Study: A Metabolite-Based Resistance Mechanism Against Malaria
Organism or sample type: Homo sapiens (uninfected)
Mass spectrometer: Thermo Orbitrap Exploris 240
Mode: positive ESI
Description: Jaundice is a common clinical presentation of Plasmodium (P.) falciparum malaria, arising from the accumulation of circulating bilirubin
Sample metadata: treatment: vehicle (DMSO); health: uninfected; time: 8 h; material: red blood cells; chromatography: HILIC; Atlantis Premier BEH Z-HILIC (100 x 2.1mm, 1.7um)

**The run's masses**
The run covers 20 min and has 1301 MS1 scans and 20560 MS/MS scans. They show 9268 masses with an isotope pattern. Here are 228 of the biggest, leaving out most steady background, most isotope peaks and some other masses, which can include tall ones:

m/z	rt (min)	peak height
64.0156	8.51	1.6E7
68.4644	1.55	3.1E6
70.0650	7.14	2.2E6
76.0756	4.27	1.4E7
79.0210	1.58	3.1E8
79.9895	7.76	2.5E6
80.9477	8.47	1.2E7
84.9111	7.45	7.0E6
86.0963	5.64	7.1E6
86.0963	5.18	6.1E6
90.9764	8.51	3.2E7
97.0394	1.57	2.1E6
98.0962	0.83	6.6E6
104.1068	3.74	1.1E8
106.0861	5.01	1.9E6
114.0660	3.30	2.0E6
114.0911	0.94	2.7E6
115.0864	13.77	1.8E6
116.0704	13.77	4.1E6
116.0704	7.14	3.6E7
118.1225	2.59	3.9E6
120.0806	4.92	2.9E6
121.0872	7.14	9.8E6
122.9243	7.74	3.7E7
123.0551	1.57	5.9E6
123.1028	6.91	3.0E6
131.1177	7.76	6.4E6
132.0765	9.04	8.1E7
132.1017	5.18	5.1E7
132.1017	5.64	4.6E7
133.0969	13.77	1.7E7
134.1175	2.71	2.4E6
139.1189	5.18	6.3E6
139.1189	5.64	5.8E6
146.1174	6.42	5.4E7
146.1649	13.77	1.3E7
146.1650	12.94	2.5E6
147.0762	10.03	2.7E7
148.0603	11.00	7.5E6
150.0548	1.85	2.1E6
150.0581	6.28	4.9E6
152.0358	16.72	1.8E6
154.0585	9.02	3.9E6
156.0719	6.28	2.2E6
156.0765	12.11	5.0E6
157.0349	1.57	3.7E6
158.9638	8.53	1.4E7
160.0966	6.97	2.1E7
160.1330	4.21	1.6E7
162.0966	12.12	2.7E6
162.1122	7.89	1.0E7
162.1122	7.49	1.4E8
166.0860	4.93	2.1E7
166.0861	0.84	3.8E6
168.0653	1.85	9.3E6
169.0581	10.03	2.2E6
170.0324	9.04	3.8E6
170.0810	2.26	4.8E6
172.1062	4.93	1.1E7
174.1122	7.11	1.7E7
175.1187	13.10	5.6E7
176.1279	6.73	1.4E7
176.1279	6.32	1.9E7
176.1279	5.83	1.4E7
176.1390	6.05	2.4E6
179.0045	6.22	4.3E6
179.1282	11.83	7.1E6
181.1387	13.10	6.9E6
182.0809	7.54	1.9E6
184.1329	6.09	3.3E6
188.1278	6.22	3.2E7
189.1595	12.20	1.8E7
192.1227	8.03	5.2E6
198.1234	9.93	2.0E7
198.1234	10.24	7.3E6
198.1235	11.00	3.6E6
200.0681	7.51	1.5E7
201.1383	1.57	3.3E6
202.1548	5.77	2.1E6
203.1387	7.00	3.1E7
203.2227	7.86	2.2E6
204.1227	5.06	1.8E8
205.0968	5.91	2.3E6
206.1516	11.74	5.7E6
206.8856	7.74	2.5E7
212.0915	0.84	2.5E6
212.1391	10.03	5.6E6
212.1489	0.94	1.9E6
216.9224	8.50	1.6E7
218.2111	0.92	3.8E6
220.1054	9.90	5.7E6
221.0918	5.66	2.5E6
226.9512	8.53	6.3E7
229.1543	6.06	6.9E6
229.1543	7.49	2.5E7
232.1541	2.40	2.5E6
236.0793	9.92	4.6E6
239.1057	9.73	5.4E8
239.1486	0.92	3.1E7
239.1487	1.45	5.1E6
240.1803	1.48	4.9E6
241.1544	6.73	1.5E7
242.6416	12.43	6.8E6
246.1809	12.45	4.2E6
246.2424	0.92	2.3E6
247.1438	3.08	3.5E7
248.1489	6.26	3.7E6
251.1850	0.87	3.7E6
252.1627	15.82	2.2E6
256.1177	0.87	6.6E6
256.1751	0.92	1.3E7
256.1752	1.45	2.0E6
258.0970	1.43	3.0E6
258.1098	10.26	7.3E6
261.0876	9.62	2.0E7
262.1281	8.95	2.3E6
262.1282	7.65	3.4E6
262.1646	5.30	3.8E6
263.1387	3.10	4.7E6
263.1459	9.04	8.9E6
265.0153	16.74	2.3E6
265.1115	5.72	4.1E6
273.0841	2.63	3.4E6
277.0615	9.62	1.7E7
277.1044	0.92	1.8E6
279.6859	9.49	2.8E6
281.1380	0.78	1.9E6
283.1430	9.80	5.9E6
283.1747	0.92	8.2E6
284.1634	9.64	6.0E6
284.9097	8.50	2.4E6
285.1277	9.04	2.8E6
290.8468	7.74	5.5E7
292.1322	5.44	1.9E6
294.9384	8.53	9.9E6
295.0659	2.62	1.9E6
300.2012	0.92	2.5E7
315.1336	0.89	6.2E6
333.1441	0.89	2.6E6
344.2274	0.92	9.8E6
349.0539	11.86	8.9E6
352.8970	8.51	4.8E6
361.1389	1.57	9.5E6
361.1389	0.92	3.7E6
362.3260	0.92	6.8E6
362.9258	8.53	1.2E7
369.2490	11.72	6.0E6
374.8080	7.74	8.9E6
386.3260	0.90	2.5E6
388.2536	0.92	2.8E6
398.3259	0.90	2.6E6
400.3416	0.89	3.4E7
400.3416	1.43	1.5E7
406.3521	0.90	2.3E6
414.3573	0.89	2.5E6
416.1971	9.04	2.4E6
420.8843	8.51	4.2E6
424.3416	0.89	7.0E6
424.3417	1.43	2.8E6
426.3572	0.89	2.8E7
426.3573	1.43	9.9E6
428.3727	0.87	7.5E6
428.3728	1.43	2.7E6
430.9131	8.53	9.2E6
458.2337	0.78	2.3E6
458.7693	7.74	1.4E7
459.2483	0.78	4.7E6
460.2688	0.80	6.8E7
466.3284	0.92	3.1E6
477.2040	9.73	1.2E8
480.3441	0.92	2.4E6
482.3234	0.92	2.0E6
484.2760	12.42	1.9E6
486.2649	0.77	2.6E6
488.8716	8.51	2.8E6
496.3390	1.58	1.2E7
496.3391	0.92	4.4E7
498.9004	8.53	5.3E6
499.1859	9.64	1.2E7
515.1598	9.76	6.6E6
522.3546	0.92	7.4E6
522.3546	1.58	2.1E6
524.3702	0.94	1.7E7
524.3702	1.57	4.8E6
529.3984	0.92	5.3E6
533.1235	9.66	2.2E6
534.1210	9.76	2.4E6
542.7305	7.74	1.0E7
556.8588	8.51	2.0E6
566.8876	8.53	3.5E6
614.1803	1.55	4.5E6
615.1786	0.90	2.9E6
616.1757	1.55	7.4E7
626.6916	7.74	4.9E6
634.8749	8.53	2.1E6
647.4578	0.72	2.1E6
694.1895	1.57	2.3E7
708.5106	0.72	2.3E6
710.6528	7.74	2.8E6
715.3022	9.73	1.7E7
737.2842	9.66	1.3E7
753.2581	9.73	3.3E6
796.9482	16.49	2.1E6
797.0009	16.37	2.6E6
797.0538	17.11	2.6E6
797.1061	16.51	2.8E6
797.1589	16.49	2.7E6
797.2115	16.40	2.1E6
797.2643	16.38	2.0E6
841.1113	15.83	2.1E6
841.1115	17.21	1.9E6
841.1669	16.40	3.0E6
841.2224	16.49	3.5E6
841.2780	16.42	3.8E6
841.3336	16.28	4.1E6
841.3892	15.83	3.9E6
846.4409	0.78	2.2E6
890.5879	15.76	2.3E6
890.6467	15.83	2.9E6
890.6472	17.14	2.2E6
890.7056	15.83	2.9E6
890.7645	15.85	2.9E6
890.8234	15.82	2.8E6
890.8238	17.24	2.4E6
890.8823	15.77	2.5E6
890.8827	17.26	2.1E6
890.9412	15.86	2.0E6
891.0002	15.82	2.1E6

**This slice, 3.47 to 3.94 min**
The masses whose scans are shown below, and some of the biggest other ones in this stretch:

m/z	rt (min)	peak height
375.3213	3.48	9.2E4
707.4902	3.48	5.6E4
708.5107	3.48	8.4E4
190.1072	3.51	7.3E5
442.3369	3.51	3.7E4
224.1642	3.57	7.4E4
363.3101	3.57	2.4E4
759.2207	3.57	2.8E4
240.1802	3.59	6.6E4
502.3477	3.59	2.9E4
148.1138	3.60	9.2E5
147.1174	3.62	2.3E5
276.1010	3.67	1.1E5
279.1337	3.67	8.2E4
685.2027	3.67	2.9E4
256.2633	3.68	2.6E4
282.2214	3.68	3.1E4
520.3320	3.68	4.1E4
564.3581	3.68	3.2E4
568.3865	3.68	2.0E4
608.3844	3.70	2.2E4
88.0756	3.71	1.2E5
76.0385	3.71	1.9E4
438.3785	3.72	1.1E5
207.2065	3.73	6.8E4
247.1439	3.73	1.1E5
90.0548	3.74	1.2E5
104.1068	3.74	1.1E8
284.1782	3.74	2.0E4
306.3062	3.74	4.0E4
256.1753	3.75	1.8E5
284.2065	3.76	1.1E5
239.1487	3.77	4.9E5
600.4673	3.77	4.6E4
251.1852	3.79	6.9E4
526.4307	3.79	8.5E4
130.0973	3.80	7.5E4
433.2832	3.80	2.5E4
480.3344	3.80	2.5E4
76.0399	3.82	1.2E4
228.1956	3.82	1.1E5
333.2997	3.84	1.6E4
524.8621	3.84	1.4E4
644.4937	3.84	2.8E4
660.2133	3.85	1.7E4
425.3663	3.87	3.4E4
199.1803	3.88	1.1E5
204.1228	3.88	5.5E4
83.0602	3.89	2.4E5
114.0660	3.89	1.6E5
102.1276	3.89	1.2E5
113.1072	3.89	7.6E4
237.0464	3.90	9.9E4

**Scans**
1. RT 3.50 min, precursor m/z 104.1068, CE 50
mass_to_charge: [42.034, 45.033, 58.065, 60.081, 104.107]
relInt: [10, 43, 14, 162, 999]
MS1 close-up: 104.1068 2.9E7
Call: Assigned product ions: 60.081 C3H10N+, 58.065 C3H8N+, 45.033 C2H5O+. [M]+ of C5H14NO: Choline, C[N+](C)(C)CCO. (p = 0.94). Class: Organonitrogen compounds.
Possible structures for C5H14NO [M]+ (probability):
  Choline, C[N+](C)(C)CCO 0.94
  not listed 0.06

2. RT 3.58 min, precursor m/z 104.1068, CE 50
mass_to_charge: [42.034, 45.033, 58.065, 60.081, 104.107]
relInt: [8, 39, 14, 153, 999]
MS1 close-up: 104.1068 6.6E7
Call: Peaks explained: 60.081 C3H10N+, 58.065 C3H8N+, 45.033 C2H5O+, 42.034 C2H4N+. [M]+ of C5H14NO: Choline, C[N+](C)(C)CCO. (p = 0.95).
Possible structures for C5H14NO [M]+ (probability):
  Choline, C[N+](C)(C)CCO 0.95
  not listed 0.05

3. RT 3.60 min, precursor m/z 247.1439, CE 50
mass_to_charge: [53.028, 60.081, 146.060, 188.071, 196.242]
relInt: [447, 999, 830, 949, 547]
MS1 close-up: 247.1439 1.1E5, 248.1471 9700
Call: The ion is C14H19N2O2+. (p = 1.00)

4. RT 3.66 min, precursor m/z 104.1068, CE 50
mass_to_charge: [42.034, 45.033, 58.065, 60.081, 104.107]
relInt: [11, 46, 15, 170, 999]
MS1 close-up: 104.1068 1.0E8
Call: [M]+ of C5H14NO: Choline, C[N+](C)(C)CCO. (p = 0.94). Class: Organonitrogen compounds.
Possible structures for C5H14NO [M]+ (probability):
  Choline, C[N+](C)(C)CCO 0.94
  not listed 0.06

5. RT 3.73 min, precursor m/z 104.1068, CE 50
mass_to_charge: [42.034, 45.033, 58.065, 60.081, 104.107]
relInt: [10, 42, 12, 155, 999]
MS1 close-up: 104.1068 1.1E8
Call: Assigned product ions: 60.081 C3H10N+, 58.065 C3H8N+, 45.033 C2H5O+, 42.034 C2H4N+. The ion is C5H14NO+. (p = 1.00) Class: Organonitrogen compounds.

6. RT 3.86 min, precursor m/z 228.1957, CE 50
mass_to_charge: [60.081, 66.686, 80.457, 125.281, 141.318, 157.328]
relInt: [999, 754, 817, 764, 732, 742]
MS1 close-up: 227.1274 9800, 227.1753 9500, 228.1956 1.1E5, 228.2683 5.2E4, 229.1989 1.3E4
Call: The ion is C13H26NO2+. A better scan would help confirm this. Some main peaks are unassigned, so the spectrum may be mixed.

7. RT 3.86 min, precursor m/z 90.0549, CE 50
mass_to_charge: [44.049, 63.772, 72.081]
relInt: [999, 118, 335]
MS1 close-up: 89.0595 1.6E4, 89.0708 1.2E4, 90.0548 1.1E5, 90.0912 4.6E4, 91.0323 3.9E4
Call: Losses from the precursor: CH2O2 to 44.049. [M+H]+ of C3H7NO2; best candidate, uncertain: Alanine, CC(N)C(=O)O. (p = 0.51). Class: Carboxylic acids and derivatives.
Possible structures for C3H7NO2 [M+H]+ (probability):
  Alanine, CC(N)C(=O)O 0.51
  Sarcosine, CNCC(=O)O 0.13
  not listed 0.36

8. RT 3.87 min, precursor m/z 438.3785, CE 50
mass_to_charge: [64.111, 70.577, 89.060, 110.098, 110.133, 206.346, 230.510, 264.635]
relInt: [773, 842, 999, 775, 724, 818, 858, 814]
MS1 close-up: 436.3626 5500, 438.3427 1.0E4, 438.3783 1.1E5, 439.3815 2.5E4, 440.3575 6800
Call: Best ion formula, uncertain: C23H52NO6+. A better scan would help confirm this. Some main peaks are unassigned, so the spectrum may be mixed.

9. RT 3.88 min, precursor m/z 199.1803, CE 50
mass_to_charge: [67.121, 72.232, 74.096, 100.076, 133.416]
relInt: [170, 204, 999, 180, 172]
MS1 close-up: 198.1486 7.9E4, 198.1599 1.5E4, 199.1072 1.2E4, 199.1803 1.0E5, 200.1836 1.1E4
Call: Ion C11H23N2O+, likely [M+H]+ of C11H22N2O; structure open. (p = 0.89). Class: Organic carbonic acids and derivatives.
Possible structures for C11H22N2O [M+H]+ (probability):
  3-cyclohexyl-1,1-diethylurea, CCN(CC)C(=O)NC1CCCCC1 0.21
  not listed 0.79

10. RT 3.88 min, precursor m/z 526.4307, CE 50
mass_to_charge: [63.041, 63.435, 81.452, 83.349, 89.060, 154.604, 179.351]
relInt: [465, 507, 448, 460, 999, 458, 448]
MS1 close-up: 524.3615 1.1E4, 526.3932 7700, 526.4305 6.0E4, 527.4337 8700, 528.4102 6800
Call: Best ion formula, uncertain: C27H60NO8+. A better scan would help confirm this. Some main peaks are unassigned, so the spectrum may be mixed.

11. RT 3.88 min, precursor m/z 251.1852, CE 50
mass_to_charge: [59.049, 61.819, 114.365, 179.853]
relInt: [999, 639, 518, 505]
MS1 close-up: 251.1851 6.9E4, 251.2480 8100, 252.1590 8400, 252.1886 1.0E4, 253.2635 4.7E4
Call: The ion is C12H27O5+. A better scan would help confirm this. Some main peaks are unassigned, so the spectrum may be mixed.

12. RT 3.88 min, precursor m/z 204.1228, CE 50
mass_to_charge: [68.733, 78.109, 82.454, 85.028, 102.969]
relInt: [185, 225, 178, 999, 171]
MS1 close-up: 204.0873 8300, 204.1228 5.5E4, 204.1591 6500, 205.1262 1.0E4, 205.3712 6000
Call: The ion is C9H18NO4+. (p = 1.00)

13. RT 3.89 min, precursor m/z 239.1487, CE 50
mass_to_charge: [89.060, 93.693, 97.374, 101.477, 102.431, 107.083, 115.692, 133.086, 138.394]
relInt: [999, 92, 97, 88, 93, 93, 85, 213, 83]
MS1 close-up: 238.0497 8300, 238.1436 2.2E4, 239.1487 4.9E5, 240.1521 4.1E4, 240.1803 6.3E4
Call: Fragment formulas: 133.086 C6H13O3+, 89.060 C4H9O2+. [M+H]+ of C10H22O6; best candidate, uncertain: pentaethylene glycol, OCCOCCOCCOCCOCCO. (p = 0.52).
Possible structures for C10H22O6 [M+H]+ (probability):
  pentaethylene glycol, OCCOCCOCCOCCOCCO 0.52
  not listed 0.48

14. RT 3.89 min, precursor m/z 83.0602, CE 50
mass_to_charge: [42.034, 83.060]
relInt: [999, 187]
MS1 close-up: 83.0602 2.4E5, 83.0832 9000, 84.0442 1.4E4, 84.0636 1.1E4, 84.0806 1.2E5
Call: The ion is C4H7N2+. A better scan would help confirm this. (p = 0.98)

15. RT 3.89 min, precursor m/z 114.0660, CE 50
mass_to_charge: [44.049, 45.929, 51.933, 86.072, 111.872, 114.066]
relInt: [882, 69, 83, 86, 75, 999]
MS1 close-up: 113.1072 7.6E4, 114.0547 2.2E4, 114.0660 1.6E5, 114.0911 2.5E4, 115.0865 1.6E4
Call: Ion C4H8N3O+, likely [M+H]+ of C4H7N3O; structure open. (p = 0.87)

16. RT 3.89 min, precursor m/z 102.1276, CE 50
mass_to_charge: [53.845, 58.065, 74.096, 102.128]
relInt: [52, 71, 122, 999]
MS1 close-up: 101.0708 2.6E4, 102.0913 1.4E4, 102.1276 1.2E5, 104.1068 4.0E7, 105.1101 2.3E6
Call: Losses from the precursor: C2H4 to 74.096. Ion C6H16N+, likely [M+H]+ of C6H15N; structure open. (p = 0.91). Class: Organonitrogen compounds.
Possible structures for C6H15N [M+H]+ (probability):
  Triethylamine, CCN(CC)CC 0.45
  not listed 0.55

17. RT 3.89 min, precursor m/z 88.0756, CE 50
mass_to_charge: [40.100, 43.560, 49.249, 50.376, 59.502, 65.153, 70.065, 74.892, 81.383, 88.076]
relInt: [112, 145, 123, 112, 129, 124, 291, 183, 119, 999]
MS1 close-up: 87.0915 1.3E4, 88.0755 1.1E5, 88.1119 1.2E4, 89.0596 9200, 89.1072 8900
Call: Losses from the precursor: H2O to 70.065. The ion is C4H10NO+. A better scan would help confirm this.

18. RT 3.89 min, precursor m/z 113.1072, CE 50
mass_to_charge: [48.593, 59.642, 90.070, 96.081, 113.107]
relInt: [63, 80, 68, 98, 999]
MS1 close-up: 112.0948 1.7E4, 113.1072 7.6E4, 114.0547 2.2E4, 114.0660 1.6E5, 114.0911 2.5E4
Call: Losses from the precursor: NH3 to 96.081. The ion is C6H13N2+. A better scan would help confirm this.

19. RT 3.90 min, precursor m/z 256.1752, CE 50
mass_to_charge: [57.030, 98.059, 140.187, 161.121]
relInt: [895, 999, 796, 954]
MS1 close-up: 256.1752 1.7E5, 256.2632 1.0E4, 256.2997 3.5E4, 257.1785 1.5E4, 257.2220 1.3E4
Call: Best ion formula, uncertain: C10H26NO6+. A better scan would help confirm this.

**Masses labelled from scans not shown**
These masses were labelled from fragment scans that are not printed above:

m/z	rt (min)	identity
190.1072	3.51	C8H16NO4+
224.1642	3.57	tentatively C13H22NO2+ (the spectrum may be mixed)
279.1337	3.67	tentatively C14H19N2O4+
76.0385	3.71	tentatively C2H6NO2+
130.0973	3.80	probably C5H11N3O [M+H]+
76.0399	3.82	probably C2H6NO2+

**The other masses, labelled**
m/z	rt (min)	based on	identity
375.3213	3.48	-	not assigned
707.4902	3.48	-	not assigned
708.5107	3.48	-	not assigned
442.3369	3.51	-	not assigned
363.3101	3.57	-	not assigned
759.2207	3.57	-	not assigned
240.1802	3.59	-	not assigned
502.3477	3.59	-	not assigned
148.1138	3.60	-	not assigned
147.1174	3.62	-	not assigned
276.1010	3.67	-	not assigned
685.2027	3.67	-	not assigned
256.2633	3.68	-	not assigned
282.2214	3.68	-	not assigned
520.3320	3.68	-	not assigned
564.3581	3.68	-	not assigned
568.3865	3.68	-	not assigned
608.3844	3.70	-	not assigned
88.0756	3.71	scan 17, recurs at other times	probably C4H10NO+ (perhaps background, or a peak's tail)
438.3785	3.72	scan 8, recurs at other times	tentatively C23H52NO6+ (the spectrum may be mixed) (perhaps background, or a peak's tail)
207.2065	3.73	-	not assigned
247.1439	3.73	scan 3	C14H19N2O2+
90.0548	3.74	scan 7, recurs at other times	tentatively Alanine, C3H7NO2 [M+H]+ (perhaps background, or a peak's tail)
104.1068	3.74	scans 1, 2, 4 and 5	Choline, C5H14NO [M]+
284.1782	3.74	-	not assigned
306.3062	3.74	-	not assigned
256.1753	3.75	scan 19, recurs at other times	tentatively C10H26NO6+ (perhaps background, or a peak's tail)
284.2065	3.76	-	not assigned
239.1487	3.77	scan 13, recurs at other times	tentatively pentaethylene glycol, C10H22O6 [M+H]+, usually a lab contaminant (perhaps background, or a peak's tail)
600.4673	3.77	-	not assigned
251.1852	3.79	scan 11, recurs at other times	probably C12H27O5+ (the spectrum may be mixed) (perhaps background, or a peak's tail)
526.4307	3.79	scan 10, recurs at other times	tentatively C27H60NO8+ (the spectrum may be mixed) (perhaps background, or a peak's tail)
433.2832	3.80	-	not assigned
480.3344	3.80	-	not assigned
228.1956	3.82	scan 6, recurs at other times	probably C13H26NO2+ (the spectrum may be mixed) (perhaps background, or a peak's tail)
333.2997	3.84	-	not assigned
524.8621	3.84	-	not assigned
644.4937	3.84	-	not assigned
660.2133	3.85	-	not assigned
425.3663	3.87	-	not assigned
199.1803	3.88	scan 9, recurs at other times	probably C11H22N2O [M+H]+ (perhaps background, or a peak's tail)
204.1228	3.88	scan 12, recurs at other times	C9H18NO4+ (perhaps background, or a peak's tail)
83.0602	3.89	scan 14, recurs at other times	probably C4H7N2+ (perhaps background, or a peak's tail)
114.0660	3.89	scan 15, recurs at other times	probably C4H7N3O [M+H]+ (perhaps background, or a peak's tail)
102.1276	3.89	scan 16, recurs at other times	probably C6H15N [M+H]+ (perhaps background, or a peak's tail)
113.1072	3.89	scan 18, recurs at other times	probably C6H13N2+ (perhaps background, or a peak's tail)
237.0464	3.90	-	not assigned